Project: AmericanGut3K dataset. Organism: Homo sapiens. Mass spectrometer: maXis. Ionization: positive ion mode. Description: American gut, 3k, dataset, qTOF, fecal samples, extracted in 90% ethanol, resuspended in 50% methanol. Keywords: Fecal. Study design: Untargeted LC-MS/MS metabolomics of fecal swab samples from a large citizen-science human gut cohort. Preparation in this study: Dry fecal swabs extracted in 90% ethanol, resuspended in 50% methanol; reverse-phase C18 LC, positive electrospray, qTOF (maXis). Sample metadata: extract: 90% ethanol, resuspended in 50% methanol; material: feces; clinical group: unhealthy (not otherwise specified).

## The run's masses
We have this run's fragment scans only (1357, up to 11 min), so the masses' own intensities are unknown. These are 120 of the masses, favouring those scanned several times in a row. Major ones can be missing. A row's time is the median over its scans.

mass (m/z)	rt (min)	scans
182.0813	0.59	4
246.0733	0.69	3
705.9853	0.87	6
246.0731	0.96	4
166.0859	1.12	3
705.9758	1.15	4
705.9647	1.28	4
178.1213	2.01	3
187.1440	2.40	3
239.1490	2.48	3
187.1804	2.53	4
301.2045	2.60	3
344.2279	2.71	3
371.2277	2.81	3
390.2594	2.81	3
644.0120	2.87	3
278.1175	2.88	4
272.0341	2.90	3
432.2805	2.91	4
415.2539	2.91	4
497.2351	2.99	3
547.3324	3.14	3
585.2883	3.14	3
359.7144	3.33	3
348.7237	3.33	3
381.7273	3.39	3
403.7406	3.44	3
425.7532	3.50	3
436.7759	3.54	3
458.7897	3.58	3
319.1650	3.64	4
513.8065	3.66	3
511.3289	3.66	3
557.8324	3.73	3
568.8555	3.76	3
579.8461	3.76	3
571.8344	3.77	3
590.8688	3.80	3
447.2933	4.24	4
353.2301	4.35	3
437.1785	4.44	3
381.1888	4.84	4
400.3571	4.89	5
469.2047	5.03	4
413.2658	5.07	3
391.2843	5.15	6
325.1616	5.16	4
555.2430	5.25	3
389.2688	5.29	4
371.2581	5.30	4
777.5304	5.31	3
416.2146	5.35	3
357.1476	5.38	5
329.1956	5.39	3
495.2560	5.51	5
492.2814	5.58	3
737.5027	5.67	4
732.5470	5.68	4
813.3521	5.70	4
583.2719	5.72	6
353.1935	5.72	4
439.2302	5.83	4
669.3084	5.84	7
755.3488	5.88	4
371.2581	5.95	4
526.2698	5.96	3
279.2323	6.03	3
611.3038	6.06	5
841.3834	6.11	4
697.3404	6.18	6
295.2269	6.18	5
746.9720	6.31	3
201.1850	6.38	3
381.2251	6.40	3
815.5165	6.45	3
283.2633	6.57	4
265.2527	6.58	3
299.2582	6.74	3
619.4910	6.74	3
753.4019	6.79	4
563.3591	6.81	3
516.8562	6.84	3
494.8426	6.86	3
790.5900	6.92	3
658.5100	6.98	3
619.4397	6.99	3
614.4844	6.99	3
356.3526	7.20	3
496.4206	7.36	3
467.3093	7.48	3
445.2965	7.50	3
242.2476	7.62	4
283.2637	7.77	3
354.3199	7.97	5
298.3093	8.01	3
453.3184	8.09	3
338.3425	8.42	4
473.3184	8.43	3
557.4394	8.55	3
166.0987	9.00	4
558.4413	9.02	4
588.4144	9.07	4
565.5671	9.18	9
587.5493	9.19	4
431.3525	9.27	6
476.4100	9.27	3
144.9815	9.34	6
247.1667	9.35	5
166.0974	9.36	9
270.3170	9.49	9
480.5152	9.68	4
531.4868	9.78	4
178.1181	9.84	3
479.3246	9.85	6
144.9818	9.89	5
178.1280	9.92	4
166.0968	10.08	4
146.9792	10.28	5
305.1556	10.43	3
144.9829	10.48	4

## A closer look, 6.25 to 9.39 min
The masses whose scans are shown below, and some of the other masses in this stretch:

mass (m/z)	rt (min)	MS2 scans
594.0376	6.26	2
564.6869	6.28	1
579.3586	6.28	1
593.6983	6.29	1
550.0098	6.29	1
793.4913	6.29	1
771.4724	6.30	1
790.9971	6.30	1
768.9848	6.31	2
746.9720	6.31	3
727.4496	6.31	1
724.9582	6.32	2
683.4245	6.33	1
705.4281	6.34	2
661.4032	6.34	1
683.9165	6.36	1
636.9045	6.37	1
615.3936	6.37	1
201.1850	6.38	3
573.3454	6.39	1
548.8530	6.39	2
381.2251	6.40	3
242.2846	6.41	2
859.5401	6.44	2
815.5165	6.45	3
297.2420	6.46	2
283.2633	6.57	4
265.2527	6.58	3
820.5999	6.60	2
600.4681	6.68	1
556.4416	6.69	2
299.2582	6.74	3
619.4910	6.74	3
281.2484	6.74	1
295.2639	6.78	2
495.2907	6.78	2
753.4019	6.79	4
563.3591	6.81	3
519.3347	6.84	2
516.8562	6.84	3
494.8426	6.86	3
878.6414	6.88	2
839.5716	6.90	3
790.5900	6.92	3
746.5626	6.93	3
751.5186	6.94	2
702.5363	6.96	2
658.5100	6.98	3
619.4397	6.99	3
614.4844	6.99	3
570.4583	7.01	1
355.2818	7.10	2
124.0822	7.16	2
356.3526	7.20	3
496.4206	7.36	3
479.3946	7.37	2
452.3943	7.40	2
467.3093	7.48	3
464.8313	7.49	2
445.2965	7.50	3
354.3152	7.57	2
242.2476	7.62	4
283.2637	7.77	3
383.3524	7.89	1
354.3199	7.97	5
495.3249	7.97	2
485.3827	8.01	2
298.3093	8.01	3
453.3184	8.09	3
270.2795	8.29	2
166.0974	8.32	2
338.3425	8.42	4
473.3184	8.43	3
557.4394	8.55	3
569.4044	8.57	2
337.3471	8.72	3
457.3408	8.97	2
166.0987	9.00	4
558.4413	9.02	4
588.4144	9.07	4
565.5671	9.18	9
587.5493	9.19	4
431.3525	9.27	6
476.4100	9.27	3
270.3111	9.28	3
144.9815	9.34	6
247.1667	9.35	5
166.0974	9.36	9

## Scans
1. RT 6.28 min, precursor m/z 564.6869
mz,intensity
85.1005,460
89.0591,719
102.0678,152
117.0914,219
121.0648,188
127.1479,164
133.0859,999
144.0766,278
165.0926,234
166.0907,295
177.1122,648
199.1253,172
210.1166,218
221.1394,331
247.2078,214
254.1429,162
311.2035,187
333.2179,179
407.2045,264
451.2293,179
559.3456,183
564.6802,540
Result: Low-mass fragments fit 133.0859 C6H13O3+, 127.1479 C9H19+, 117.0914 C6H13O2+, 89.0591 C4H9O2+, 85.1005 C6H13+. Possible markers: 133.0859 (polyethylene glycol unit), 89.0591 (polyethylene glycol unit).

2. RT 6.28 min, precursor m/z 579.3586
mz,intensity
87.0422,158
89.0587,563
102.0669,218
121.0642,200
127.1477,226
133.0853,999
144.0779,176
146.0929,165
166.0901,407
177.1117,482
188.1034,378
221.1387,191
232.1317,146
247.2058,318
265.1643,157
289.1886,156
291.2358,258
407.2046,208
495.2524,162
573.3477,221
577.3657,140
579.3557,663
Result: Low-mass fragments fit 127.1477 C9H19+, 89.0587 C4H9O2+. Possible markers: 89.0587 (polyethylene glycol unit).

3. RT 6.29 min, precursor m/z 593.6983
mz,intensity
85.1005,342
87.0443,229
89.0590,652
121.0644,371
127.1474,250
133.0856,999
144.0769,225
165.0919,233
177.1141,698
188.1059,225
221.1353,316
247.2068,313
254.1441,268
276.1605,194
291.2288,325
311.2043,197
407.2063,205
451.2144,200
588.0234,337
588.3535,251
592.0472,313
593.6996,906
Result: Low-mass fragments fit 127.1474 C9H19+, 89.0590 C4H9O2+, 87.0443 C4H7O2+, 85.1005 C6H13+. Possible markers: 89.0590 (polyethylene glycol unit).

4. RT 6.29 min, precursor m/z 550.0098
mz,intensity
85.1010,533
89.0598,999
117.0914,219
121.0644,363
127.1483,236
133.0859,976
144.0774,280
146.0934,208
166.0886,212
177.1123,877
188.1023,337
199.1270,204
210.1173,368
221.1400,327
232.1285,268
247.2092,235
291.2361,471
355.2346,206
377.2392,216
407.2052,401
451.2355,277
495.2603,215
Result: Low-mass fragments fit 133.0859 C6H13O3+, 127.1483 C9H19+, 117.0914 C6H13O2+, 89.0598 C4H9O2+, 85.1010 C6H13+. Possible markers: 133.0859 (polyethylene glycol unit), 89.0598 (polyethylene glycol unit).

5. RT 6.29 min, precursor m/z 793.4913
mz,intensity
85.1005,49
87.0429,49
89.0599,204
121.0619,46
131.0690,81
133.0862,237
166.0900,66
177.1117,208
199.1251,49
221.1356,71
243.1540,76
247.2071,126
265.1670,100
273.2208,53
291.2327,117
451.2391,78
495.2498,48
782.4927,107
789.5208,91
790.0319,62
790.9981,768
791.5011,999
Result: Low-mass fragments fit 133.0862 C6H13O3+, 89.0599 C4H9O2+. Possible markers: 133.0862 (polyethylene glycol unit), 89.0599 (polyethylene glycol unit).

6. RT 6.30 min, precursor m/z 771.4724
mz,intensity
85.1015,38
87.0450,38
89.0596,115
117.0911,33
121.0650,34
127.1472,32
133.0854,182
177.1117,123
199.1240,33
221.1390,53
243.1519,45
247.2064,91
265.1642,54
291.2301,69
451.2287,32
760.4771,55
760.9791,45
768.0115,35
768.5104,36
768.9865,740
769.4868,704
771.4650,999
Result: Low-mass fragments fit 89.0596 C4H9O2+, 85.1015 C6H13+. Possible markers: 89.0596 (polyethylene glycol unit).

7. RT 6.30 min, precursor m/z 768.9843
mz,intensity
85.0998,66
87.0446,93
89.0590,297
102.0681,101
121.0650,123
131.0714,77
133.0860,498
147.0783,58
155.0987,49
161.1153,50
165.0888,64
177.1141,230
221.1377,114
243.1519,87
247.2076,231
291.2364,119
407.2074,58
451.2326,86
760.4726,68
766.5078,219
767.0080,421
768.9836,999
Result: Low-mass fragments fit 133.0860 C6H13O3+, 121.0650 C8H9O+, 89.0590 C4H9O2+, 87.0446 C4H7O2+. Possible markers: 133.0860 (polyethylene glycol unit), 89.0590 (polyethylene glycol unit).

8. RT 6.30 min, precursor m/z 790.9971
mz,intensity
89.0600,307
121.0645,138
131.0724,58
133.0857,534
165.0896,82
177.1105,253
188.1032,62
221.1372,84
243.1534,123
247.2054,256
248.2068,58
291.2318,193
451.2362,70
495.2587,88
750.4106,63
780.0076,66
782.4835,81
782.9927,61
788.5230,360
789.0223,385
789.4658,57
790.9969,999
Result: Low-mass fragments fit 89.0600 C4H9O2+. Possible markers: 89.0600 (polyethylene glycol unit).

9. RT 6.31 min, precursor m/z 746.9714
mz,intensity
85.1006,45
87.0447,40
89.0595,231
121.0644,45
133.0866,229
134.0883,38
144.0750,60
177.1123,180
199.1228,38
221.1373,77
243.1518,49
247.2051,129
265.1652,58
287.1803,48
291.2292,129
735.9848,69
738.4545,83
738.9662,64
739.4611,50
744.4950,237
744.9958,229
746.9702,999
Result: Low-mass fragments fit 133.0866 C6H13O3+, 89.0595 C4H9O2+, 87.0447 C4H7O2+, 85.1006 C6H13+. Possible markers: 133.0866 (polyethylene glycol unit), 89.0595 (polyethylene glycol unit).

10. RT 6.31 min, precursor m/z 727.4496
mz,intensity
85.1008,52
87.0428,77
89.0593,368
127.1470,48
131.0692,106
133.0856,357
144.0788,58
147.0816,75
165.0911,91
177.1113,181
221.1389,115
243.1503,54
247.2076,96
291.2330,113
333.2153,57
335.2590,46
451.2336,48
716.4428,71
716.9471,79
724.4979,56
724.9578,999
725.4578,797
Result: Low-mass fragments fit 89.0593 C4H9O2+, 87.0428 C4H7O2+, 85.1008 C6H13+. Possible markers: 89.0593 (polyethylene glycol unit).

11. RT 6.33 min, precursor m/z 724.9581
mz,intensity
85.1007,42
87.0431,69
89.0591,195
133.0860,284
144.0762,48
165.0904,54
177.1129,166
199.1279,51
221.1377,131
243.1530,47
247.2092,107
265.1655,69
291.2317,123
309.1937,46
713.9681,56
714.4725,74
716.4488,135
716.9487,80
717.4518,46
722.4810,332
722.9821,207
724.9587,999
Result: Low-mass fragments fit 144.0762 C5H10N3O2+, 133.0860 C6H13O3+, 89.0591 C4H9O2+, 87.0431 C4H7O2+, 85.1007 C6H13+. Possible markers: 133.0860 (polyethylene glycol unit), 89.0591 (polyethylene glycol unit).

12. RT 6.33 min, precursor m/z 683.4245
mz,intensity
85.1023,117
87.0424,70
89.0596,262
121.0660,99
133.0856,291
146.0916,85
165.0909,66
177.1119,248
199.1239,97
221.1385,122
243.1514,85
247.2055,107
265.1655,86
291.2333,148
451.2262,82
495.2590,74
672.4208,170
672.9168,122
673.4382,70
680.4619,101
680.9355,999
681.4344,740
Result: Low-mass fragments fit 146.0916 C5H12N3O2+, 89.0596 C4H9O2+. Possible markers: 89.0596 (polyethylene glycol unit).

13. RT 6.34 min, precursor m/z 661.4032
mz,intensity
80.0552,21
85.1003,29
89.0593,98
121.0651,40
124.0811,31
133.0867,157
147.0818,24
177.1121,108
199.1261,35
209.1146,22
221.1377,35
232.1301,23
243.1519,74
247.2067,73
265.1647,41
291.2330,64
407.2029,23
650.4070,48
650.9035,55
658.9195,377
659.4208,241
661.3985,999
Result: Best ion formula, uncertain: C30H61O15+.

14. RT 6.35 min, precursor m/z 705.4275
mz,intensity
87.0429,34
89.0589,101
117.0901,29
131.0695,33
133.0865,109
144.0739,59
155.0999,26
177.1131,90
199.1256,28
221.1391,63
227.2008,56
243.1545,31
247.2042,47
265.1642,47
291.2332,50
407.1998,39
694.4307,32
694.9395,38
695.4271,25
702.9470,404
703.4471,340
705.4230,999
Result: Low-mass fragments fit 133.0865 C6H13O3+, 89.0589 C4H9O2+, 87.0429 C4H7O2+. Possible markers: 133.0865 (polyethylene glycol unit), 89.0589 (polyethylene glycol unit).

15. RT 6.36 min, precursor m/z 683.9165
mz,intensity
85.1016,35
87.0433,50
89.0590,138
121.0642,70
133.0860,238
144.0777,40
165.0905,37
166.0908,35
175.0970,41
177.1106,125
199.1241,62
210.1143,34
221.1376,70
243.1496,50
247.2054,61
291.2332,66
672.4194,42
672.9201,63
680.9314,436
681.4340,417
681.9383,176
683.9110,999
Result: Low-mass fragments fit 133.0860 C6H13O3+, 89.0590 C4H9O2+, 87.0433 C4H7O2+, 85.1016 C6H13+. Possible markers: 133.0860 (polyethylene glycol unit), 89.0590 (polyethylene glycol unit).

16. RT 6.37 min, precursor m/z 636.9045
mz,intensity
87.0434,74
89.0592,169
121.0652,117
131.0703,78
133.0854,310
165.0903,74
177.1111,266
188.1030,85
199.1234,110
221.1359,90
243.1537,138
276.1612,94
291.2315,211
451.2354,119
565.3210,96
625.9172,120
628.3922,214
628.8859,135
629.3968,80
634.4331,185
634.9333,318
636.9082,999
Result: Low-mass fragments fit 131.0703 C6H11O3+, 121.0652 C8H9O+, 89.0592 C4H9O2+, 87.0434 C4H7O2+. Possible markers: 89.0592 (polyethylene glycol unit).

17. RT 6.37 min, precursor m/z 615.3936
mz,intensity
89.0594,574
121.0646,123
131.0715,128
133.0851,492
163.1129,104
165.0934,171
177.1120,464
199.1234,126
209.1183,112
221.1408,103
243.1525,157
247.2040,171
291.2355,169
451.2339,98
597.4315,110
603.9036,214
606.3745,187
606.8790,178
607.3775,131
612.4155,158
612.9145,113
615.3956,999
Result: Best ion formula, uncertain: C29H59O13+.

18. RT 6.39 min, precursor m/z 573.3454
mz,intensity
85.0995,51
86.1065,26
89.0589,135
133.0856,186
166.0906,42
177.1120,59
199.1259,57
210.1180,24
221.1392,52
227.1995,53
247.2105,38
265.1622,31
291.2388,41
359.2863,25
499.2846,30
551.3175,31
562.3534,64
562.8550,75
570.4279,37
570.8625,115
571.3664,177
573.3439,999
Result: Low-mass fragments fit 89.0589 C4H9O2+. Possible markers: 89.0589 (polyethylene glycol unit).

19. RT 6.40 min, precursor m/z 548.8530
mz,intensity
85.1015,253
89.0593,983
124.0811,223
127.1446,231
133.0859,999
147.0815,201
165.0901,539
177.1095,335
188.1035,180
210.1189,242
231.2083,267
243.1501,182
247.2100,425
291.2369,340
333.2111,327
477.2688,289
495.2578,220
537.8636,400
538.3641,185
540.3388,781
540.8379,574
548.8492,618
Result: Low-mass fragments fit 133.0859 C6H13O3+, 89.0593 C4H9O2+, 85.1015 C6H13+. Possible markers: 133.0859 (polyethylene glycol unit), 89.0593 (polyethylene glycol unit).

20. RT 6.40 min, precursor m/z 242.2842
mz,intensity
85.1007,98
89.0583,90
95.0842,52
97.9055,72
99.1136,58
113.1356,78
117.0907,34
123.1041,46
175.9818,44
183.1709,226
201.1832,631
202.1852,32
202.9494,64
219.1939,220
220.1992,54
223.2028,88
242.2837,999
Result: Ion formula C16H36N+; adduct and structure open. This scan alone may not settle the call. Much of the strong signal is not assigned to this ion.

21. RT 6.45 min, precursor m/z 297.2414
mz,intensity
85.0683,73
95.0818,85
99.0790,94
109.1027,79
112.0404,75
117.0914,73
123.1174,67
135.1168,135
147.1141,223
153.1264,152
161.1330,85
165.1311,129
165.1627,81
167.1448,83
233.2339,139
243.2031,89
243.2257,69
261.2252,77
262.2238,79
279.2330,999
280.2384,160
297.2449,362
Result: Ion formula C18H33O3+; adduct and structure open. Confidence 1.00.
Fragment ions:
- m/z 117.0914 C6H13O2+
- m/z 123.1174 C9H15+
- m/z 135.1168 C10H15+
- m/z 153.1264 C10H17O+
- m/z 161.1330 C12H17+
- m/z 165.1627 C12H21+
- m/z 279.2330 C18H31O2+
- m/z 297.2449 C18H33O3+ (precursor)

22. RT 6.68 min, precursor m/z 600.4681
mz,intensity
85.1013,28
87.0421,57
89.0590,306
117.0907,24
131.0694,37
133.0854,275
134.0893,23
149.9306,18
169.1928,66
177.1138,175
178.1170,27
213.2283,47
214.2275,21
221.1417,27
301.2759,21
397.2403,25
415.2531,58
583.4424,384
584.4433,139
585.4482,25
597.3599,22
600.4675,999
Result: Ion formula C30H66NO10+; adduct and structure open. Confidence 1.00.
Fragment ions:
- m/z 85.1013 C6H13+
- m/z 89.0590 C4H9O2+
- m/z 117.0907 C6H13O2+
- m/z 131.0694 C6H11O3+
- m/z 133.0854 C6H13O3+
- m/z 177.1138 C11H15NO+•
- m/z 415.2531 C18H39O10+
- m/z 583.4424 C30H63O10+
- m/z 600.4675 C30H66NO10+ (precursor)

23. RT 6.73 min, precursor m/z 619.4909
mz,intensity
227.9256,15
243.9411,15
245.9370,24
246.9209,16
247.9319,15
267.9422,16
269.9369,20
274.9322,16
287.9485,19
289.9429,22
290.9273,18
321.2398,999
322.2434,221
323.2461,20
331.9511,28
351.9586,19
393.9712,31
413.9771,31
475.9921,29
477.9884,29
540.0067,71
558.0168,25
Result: Ion formula C36H68NaO6+; adduct and structure open. Confidence 0.90.

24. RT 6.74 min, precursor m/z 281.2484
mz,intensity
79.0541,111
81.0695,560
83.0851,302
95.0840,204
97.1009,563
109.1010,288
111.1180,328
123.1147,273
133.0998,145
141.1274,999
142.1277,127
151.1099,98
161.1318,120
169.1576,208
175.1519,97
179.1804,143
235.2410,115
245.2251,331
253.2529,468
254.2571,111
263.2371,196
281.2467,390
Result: Ion formula C18H33O2+; adduct and structure open. Confidence 1.00.
Fragment ions:
- m/z 79.0541 C6H7+
- m/z 81.0695 C6H9+
- m/z 83.0851 C6H11+
- m/z 97.1009 C7H13+
- m/z 109.1010 C8H13+
- m/z 141.1274 C9H17O+
- m/z 169.1576 C11H21O+
- m/z 235.2410 C17H31+
- m/z 245.2251 C18H29+
- m/z 253.2529 C17H33O+
- m/z 263.2371 C18H31O+
- m/z 281.2467 C18H33O2+ (precursor)

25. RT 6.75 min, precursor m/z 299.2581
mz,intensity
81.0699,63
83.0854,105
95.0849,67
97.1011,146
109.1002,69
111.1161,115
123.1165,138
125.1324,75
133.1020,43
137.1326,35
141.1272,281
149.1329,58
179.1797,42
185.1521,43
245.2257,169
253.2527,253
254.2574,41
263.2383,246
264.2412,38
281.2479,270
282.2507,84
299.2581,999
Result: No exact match. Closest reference: FA 18:2 ([M+H]+ 281.2475), shifted by +18.0106 (+H2O). That gives C18H35O3+. The link is tentative.
Fragment ions:
- m/z 81.0699 C6H9+
- m/z 83.0854 C6H11+
- m/z 95.0849 C7H11+
- m/z 97.1011 C7H13+
- m/z 109.1002 C8H13+
- m/z 111.1161 C8H15+
- m/z 123.1165 C9H15+
- m/z 125.1324 C9H17+
- m/z 137.1326 C10H17+
- m/z 141.1272 C9H17O+
- m/z 149.1329 C11H17+
- m/z 179.1797 C13H23+
- m/z 185.1521 C11H21O2+
- m/z 245.2257 C18H29+
- m/z 281.2479 C18H33O2+
- m/z 299.2581 C18H35O3+ (precursor)

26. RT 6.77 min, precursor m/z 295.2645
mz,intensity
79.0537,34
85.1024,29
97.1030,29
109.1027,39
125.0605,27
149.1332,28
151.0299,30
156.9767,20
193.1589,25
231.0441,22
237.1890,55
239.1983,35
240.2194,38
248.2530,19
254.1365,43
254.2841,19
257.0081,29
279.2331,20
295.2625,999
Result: Best ion formula, uncertain: C19H35O2+. This scan alone may not settle the call.

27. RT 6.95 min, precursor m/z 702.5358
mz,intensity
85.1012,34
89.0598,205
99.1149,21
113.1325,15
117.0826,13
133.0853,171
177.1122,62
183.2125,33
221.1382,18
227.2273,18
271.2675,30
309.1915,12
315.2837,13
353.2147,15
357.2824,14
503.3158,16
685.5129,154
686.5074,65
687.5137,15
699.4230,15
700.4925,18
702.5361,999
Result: Ion formula C35H76NO12+; adduct and structure open. Confidence 0.98.
Fragment ions:
- m/z 85.1012 C6H13+
- m/z 89.0598 C4H9O2+
- m/z 113.1325 C8H17+
- m/z 133.0853 C6H13O3+
- m/z 177.1122 C8H17O4+
- m/z 221.1382 C10H21O5+
- m/z 309.1915 C14H29O7+
- m/z 353.2147 C16H33O8+
- m/z 686.5074 C34H72NO12+
- m/z 702.5361 C35H76NO12+ (precursor)

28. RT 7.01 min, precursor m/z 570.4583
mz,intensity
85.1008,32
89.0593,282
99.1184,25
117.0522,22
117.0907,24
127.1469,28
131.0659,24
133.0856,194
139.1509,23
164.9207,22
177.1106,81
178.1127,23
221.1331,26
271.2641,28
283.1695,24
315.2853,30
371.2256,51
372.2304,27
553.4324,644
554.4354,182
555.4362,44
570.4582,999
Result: C29H64NO9+; most likely C29H60O9 as [M+NH4]+. No structure assigned. Confidence 0.95.
Possible structures for C29H60O9 [M+NH4]+ (probability):
- CCCCCCCCCCCCCOCCOCCOCCOCCOCCOCCOCCOCCO (33%)
- CC(C)CCCCCCCCCCOCCOCCOCCOCCOCCOCCOCCOCCO (7%)
- none of these (60%)
Fragment ions:
- m/z 85.1008 C6H13+
- m/z 89.0593 C4H9O2+
- m/z 127.1469 C9H19+
- m/z 133.0856 C6H13O3+
- m/z 177.1106 C8H17O4+
- m/z 221.1331 C17H17+
- m/z 271.2641 C17H35O2+
- m/z 371.2256 C16H35O9+
- m/z 553.4324 C29H61O9+
- m/z 570.4582 C29H64NO9+ (precursor)

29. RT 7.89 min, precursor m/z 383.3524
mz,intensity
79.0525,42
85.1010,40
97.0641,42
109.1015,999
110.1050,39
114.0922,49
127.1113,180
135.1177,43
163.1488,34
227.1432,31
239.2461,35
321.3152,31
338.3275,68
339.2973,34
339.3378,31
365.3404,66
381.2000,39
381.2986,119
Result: C24H47O3+; most likely C24H46O3 as [M+H]+. No structure assigned. Confidence 0.92.
Fragment ions:
- m/z 85.1010 C6H13+
- m/z 97.0641 C6H9O+
- m/z 109.1015 C8H13+
- m/z 127.1113 C8H15O+
- m/z 365.3404 C24H45O2+

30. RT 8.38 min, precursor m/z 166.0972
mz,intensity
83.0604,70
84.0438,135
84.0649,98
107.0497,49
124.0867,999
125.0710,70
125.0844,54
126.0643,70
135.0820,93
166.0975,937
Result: C8H12N3O+; most likely C8H11N3O as [M+H]+. No structure assigned. Confidence 0.94.
Possible structures for C8H11N3O [M+H]+ (probability):
- N-(4,6-dimethylpyrimidin-2-yl)acetamide, CC(=O)Nc1nc(C)cc(C)n1 (5%)
- N-(2,5-dimethylpyrimidin-4-yl)acetamide, CC(=O)Nc1nc(C)ncc1C (in silico) (5%)
- none of these (90%)
Fragment ions:
- m/z 83.0604 C4H7N2+
- m/z 84.0438 C4H6NO+
- m/z 107.0497 C7H7O+
- m/z 124.0867 C6H10N3+
- m/z 125.0710 C6H9N2O+
- m/z 166.0975 C8H12N3O+ (precursor)

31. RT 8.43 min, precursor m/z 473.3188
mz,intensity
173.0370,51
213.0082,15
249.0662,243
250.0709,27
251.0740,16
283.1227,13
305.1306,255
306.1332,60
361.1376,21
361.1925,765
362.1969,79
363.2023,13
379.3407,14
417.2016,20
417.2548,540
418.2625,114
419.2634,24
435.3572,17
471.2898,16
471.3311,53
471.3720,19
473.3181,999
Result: C29H46O3P+; most likely C29H45O3P as [M+H]+. No structure assigned. Confidence 0.92.
Possible structures for C29H45O3P [M+H]+ (probability):
- CC(C)(C)c1ccc(OP(C)(=O)Oc2ccc(C(C)(C)C)cc2C(C)(C)C)c(C(C)(C)C)c1 (25%)
- bis(2,4-ditert-butylphenyl) methyl phosphite, COP(Oc1ccc(C(C)(C)C)cc1C(C)(C)C)Oc1ccc(C(C)(C)C)cc1C(C)(C)C (14%)
- Cc1cc(C(C)(C)C)c(OP(O)Oc2ccc(C(C)(C)C)cc2C(C)(C)C)c(C(C)(C)C)c1 (11%)
- none of these (50%)
Fragment ions:
- m/z 249.0662 C13H14O3P+
- m/z 305.1306 C17H22O3P+
- m/z 361.1925 C21H30O3P+
- m/z 417.2548 C25H38O3P+
- m/z 418.2625 C25H39O3P+•
- m/z 473.3181 C29H46O3P+ (precursor)

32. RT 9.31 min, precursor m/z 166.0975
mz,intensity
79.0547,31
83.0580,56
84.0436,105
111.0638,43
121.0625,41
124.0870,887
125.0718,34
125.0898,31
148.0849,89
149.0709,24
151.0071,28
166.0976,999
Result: C8H12N3O+; most likely C8H11N3O as [M+H]+. No structure assigned. Confidence 0.97.
Possible structures for C8H11N3O [M+H]+ (probability):
- N-(4,6-dimethylpyrimidin-2-yl)acetamide, CC(=O)Nc1nc(C)cc(C)n1 (5%)
- N-(2,5-dimethylpyrimidin-4-yl)acetamide, CC(=O)Nc1nc(C)ncc1C (in silico) (5%)
- none of these (90%)
Fragment ions:
- m/z 84.0436 C4H6NO+
- m/z 124.0870 C6H10N3+
- m/z 166.0976 C8H12N3O+ (precursor)

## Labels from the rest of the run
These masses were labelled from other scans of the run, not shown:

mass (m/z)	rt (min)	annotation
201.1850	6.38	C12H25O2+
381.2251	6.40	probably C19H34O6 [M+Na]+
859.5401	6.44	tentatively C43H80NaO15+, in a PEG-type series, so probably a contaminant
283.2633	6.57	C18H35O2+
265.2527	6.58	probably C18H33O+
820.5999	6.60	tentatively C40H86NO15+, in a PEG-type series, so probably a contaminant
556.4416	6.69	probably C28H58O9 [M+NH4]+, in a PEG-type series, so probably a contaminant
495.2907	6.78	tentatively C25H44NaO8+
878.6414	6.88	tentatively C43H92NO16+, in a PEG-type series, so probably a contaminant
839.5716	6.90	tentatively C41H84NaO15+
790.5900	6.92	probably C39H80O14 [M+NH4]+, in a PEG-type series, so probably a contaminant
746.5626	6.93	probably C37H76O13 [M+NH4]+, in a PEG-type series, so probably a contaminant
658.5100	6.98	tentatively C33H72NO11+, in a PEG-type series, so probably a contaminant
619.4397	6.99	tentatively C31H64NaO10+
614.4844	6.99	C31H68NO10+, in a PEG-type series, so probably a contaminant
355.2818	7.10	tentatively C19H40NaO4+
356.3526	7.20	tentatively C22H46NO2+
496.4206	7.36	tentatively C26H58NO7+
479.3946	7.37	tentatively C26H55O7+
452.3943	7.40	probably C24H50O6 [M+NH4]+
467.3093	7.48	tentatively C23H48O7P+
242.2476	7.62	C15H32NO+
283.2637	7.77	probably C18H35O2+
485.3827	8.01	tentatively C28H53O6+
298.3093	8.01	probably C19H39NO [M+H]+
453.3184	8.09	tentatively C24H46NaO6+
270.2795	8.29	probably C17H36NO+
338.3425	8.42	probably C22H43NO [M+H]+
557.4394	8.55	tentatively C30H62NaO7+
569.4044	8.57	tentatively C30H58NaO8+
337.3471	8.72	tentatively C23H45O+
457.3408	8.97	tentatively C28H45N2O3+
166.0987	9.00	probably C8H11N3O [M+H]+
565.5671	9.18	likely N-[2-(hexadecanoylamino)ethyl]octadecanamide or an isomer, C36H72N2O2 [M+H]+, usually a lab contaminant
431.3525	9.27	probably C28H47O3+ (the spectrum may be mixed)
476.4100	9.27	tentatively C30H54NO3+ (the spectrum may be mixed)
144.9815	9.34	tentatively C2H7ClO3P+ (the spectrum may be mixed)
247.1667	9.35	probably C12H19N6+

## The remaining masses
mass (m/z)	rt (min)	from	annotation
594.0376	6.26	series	probably a PEG-type polymer or detergent, in a series with steps of C2H4O
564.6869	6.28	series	probably a PEG-type polymer or detergent, in a series with steps of C2H4O
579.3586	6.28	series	probably a PEG-type polymer or detergent, in a series with steps of C2H4O
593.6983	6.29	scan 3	not assigned
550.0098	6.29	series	probably a PEG-type polymer or detergent, in a series with steps of C2H4O
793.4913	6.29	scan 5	not assigned
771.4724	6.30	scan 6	not assigned
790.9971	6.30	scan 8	not assigned
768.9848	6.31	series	probably a PEG-type polymer or detergent, in a series with steps of C2H4O
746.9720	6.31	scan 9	not assigned
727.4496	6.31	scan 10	not assigned
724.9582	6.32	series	probably a PEG-type polymer or detergent, in a series with steps of C2H4O
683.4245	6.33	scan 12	not assigned
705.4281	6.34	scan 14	not assigned
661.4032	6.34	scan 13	tentatively C30H61O15+
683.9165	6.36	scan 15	not assigned
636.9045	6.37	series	probably a PEG-type polymer or detergent, in a series with steps of C2H4O
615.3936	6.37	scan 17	tentatively C29H59O13+
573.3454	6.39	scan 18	not assigned
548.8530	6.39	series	probably a PEG-type polymer or detergent, in a series with steps of C2H4O
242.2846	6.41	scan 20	probably C16H36N+ (the spectrum may be mixed)
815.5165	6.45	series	probably a PEG-type polymer or detergent, in a series with steps of C2H4O
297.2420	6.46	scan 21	C18H33O3+
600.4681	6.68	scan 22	C30H66NO10+, in a PEG-type series, so probably a contaminant
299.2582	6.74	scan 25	C18H35O3+
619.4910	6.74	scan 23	C36H68NaO6+
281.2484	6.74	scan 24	C18H33O2+
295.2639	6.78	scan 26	tentatively C19H35O2+
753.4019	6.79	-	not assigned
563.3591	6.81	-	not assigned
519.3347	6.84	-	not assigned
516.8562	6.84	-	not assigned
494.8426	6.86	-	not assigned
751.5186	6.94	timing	probably [M+Na]+ of the molecule that gives 746.5626 (C37H76O13), in a PEG-type series, so probably a contaminant
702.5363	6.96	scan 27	C35H76NO12+, in a PEG-type series, so probably a contaminant
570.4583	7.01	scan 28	probably C29H60O9 [M+NH4]+, in a PEG-type series, so probably a contaminant
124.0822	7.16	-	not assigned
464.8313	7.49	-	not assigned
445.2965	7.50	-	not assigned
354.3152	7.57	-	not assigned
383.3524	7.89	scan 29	probably C24H46O3 [M+H]+
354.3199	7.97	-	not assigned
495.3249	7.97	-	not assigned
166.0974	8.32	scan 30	probably C8H11N3O [M+H]+
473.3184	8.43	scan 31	probably C29H45O3P [M+H]+
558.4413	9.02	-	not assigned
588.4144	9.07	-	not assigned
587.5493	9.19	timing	probably [M+Na]+ of the molecule that gives 565.5671 (likely N-[2-(hexadecanoylamino)ethyl]octadecanamide or an isomer), usually a lab contaminant
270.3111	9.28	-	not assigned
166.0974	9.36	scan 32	probably C8H11N3O [M+H]+

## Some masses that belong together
- At 6.93 min, 2 masses probably come from one molecule, C37H76O13, in a PEG-type series, so probably a contaminant: 746.5626 [M+NH4]+ and 751.5186 [M+Na]+.
- At 9.18 min, 2 masses probably come from one molecule, likely N-[2-(hexadecanoylamino)ethyl]octadecanamide or an isomer (C36H72N2O2), usually a lab contaminant: 565.5671 [M+H]+ and 587.5493 [M+Na]+.